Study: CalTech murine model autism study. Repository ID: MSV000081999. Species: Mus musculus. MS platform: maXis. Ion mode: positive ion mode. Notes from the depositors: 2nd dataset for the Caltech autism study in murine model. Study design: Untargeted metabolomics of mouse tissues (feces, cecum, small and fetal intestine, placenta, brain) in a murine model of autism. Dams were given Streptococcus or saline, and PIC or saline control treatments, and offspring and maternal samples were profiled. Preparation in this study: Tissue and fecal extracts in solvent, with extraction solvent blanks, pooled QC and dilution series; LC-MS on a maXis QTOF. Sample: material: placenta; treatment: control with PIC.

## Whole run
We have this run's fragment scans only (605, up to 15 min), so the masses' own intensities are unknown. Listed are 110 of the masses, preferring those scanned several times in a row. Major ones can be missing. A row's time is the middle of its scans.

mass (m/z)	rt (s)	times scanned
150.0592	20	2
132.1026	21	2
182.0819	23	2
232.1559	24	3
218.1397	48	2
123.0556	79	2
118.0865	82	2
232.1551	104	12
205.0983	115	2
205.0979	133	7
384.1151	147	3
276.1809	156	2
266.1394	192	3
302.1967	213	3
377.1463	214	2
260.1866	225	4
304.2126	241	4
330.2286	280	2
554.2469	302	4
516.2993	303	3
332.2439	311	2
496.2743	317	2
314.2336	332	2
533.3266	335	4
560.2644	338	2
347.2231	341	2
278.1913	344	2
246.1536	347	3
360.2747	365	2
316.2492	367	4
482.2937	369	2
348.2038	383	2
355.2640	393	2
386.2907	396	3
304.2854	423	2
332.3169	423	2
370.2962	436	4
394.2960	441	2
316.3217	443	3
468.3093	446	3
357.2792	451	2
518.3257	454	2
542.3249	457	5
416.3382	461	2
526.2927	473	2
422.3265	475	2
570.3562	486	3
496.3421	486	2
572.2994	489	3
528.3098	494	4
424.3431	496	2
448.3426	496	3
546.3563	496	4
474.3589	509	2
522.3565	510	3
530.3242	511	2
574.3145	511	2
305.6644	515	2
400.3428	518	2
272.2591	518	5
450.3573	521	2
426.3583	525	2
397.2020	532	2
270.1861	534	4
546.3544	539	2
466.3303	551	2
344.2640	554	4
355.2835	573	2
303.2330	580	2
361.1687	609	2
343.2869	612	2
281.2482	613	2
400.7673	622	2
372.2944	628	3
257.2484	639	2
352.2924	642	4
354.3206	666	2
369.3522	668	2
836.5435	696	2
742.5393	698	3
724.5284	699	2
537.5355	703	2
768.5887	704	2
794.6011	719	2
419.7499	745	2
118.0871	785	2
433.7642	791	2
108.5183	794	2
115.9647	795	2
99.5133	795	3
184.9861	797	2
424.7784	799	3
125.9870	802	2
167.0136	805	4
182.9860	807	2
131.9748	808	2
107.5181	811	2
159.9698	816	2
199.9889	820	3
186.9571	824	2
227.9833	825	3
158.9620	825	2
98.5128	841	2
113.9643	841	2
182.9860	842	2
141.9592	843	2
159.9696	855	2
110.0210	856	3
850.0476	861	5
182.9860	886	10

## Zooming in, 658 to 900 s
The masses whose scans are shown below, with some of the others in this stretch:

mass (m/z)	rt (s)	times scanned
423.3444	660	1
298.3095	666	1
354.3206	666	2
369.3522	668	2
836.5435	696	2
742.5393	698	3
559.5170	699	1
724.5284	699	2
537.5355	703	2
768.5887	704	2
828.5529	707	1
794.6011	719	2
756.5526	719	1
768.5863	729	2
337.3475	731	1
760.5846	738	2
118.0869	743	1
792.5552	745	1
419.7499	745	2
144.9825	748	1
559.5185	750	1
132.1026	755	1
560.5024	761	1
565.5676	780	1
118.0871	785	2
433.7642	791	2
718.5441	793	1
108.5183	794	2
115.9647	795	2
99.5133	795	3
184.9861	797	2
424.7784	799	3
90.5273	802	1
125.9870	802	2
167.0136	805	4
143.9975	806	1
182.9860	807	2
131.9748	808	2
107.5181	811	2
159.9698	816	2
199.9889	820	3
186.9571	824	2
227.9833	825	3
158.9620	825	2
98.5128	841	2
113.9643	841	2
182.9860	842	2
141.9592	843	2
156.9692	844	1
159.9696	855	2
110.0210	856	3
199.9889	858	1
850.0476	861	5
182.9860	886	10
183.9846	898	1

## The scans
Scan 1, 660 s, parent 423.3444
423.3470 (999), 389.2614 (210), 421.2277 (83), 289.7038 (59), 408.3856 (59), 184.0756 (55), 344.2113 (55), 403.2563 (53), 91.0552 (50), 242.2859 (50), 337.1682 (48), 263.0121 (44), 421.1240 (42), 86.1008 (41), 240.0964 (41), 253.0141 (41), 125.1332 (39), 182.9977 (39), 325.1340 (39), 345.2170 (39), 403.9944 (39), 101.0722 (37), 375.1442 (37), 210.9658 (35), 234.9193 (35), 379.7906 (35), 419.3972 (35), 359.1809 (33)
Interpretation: Fragments with one fitting formula: 125.1332 C9H17+, 101.0722 C4H9N2O+, 91.0552 C7H7+.

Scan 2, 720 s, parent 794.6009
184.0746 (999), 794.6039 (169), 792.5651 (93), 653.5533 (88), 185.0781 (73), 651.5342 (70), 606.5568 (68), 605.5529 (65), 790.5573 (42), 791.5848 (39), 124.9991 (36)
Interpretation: Probably PC O-38:5, C46H84NO7P, as [M+H]+.
Peaks:
  184.0746 = C5H15NO4P+
  605.5529 = C39H73O4+
  794.6039 = C46H85NO7P+ precursor

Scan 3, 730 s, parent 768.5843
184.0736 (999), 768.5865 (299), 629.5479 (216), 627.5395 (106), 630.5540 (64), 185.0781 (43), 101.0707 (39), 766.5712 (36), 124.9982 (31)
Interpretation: Best ion formula, uncertain: C44H81NO7P+. The selected precursor is its M+2 isotope peak.

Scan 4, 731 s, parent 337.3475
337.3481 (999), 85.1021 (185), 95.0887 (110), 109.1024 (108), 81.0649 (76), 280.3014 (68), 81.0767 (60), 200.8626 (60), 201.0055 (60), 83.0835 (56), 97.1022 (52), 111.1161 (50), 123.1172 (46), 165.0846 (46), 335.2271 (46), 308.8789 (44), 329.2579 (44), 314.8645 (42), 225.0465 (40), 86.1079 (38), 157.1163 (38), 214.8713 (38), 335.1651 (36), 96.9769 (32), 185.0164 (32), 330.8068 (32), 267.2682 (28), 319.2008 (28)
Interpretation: Best ion formula, uncertain: C23H45O+.

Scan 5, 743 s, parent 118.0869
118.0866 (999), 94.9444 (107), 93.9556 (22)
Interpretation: Best ion formula, uncertain: C5H12NO2+.

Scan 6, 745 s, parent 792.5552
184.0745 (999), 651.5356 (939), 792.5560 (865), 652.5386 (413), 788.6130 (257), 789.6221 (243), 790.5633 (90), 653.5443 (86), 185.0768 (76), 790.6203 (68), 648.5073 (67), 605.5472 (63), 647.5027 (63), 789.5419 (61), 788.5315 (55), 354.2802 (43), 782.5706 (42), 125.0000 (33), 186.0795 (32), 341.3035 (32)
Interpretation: Ion formula C45H79NO8P+; adduct and structure open.

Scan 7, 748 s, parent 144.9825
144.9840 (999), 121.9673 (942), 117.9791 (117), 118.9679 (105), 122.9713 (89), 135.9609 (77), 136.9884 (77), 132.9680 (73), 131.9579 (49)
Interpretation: Likely inorganic or metal-containing ion.

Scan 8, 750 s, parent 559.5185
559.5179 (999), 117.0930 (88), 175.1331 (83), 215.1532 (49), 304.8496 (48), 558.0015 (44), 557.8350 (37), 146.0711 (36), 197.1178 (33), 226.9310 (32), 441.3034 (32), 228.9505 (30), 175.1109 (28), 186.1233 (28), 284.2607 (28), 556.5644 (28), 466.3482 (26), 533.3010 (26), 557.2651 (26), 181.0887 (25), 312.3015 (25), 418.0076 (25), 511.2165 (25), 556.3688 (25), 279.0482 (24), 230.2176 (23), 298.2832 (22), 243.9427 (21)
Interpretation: Ion formula C34H68N2NaO2+; adduct and structure open. This ion alone may not settle the call.

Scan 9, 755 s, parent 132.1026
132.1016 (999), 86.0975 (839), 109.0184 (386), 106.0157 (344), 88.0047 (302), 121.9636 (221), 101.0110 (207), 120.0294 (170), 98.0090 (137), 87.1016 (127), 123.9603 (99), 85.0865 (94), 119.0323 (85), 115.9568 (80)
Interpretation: Ion C6H14NO2+, likely [M+H]+ of C6H13NO2; structure open.

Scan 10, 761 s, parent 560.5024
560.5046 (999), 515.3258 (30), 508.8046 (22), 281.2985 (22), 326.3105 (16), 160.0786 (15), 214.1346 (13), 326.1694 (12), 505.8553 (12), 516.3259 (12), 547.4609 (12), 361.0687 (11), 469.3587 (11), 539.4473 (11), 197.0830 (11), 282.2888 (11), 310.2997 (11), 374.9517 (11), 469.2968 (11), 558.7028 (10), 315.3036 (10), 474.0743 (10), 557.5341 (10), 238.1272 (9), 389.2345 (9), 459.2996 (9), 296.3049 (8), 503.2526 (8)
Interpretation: Ion formula C34H67NNaO3+; adduct and structure open. This ion alone may not settle the call.

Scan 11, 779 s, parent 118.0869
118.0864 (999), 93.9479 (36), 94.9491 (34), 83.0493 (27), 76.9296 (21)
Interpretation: Best ion formula, uncertain: C5H12NO2+.

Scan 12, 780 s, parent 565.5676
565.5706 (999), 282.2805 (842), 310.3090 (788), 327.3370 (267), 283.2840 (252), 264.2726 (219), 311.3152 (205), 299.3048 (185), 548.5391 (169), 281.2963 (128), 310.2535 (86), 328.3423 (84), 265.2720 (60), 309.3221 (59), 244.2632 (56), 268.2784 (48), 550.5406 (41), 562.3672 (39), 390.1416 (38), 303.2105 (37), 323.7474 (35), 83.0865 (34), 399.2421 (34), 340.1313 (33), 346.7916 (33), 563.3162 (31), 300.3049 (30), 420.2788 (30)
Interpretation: Ion C36H73N2O2+, likely [M+H]+ of C36H72N2O2; structure open.

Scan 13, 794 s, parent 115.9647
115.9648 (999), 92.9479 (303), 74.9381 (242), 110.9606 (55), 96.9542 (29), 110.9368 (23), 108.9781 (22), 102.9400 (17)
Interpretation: Likely inorganic or metal-containing ion.

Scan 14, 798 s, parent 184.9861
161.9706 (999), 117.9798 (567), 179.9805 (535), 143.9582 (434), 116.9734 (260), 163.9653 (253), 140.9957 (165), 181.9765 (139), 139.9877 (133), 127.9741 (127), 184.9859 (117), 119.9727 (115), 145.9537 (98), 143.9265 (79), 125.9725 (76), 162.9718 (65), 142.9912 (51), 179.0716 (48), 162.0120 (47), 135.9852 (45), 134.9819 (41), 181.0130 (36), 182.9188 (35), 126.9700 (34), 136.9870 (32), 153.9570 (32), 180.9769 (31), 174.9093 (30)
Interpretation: Likely inorganic or metal-containing ion.

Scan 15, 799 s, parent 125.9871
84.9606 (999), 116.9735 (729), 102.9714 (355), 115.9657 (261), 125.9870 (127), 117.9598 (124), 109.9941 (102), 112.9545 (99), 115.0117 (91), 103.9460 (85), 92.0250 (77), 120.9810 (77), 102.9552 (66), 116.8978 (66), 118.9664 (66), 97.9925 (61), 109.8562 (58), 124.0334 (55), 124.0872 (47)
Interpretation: Likely inorganic or metal-containing ion.

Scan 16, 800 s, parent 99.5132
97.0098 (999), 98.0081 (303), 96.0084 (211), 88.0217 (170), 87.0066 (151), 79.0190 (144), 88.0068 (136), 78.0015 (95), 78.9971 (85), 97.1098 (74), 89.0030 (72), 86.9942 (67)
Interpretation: No annotation.

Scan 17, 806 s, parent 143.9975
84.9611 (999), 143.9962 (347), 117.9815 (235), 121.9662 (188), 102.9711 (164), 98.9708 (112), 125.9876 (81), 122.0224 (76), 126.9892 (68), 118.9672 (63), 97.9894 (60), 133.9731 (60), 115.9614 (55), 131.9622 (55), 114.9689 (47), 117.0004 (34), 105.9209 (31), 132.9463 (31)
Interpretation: Likely inorganic or metal-containing ion.

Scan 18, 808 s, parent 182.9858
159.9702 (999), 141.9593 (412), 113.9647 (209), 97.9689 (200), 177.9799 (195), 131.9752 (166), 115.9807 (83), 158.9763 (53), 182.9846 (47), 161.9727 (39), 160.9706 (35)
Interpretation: Likely inorganic or metal-containing ion.

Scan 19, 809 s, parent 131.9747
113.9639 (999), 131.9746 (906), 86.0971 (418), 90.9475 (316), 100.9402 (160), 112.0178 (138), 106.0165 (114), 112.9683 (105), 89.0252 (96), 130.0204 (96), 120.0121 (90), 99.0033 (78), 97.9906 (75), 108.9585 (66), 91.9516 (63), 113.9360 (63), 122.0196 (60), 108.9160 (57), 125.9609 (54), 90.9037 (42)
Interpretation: Likely inorganic or metal-containing ion.

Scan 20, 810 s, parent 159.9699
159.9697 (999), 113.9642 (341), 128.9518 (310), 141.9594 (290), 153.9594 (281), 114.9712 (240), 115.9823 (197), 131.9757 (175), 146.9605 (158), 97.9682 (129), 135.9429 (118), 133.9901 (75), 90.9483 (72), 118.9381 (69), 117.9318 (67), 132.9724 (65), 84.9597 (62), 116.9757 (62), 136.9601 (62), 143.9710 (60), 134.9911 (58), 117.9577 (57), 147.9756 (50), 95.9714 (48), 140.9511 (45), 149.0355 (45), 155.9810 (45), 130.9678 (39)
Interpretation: Likely inorganic or metal-containing ion. A better scan would help confirm this.

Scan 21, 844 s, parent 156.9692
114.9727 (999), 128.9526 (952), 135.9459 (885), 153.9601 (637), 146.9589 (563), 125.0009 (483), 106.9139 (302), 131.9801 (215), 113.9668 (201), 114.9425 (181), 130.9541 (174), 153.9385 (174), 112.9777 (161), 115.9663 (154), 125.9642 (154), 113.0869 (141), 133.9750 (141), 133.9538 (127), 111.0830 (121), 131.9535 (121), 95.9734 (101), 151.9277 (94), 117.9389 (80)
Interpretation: Likely inorganic or metal-containing ion.

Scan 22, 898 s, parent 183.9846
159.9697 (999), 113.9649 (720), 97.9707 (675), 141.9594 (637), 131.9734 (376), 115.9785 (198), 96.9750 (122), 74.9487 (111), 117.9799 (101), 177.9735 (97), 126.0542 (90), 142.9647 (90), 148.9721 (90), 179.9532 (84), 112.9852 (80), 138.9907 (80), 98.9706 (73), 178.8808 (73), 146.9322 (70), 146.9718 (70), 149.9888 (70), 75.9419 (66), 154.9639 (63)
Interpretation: Likely inorganic or metal-containing ion.

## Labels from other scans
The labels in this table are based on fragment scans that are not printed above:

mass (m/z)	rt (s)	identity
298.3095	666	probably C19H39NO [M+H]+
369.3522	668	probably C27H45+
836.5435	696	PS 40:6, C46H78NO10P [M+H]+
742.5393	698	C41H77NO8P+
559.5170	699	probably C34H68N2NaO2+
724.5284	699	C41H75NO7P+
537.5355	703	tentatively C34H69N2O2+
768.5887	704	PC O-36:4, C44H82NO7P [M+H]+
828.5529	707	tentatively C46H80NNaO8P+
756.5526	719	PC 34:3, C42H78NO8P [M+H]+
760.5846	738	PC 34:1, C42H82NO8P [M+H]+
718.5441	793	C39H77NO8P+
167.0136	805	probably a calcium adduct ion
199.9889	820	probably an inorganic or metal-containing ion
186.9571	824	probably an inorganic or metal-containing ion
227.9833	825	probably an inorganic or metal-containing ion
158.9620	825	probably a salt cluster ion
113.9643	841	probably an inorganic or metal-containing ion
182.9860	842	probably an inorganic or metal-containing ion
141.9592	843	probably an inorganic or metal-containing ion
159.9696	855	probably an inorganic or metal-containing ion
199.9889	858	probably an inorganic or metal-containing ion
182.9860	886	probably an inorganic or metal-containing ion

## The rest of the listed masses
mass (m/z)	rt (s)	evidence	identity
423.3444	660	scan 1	not assigned
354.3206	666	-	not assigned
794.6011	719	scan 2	likely PC O-38:5, C46H84NO7P [M+H]+
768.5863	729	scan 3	perhaps an isotope peak of C44H81NO7P+
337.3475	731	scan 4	tentatively C23H45O+
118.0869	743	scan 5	tentatively C5H12NO2+
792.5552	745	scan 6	probably C45H79NO8P+
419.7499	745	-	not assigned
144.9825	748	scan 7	probably an inorganic or metal-containing ion
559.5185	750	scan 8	probably C34H68N2NaO2+
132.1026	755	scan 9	probably C6H13NO2 [M+H]+
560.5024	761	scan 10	probably C34H67NNaO3+
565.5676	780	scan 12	probably C36H72N2O2 [M+H]+
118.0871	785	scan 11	tentatively C5H12NO2+
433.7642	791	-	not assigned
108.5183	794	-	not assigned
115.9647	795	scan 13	probably an inorganic or metal-containing ion
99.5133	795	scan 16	not assigned
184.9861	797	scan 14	probably an inorganic or metal-containing ion
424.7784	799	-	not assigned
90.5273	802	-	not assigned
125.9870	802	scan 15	probably an inorganic or metal-containing ion
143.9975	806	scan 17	probably an inorganic or metal-containing ion
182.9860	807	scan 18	probably an inorganic or metal-containing ion
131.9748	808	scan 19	probably an inorganic or metal-containing ion
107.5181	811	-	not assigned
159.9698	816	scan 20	probably an inorganic or metal-containing ion
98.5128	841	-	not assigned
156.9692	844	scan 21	probably an inorganic or metal-containing ion
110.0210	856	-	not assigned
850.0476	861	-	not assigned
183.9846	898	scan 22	probably an inorganic or metal-containing ion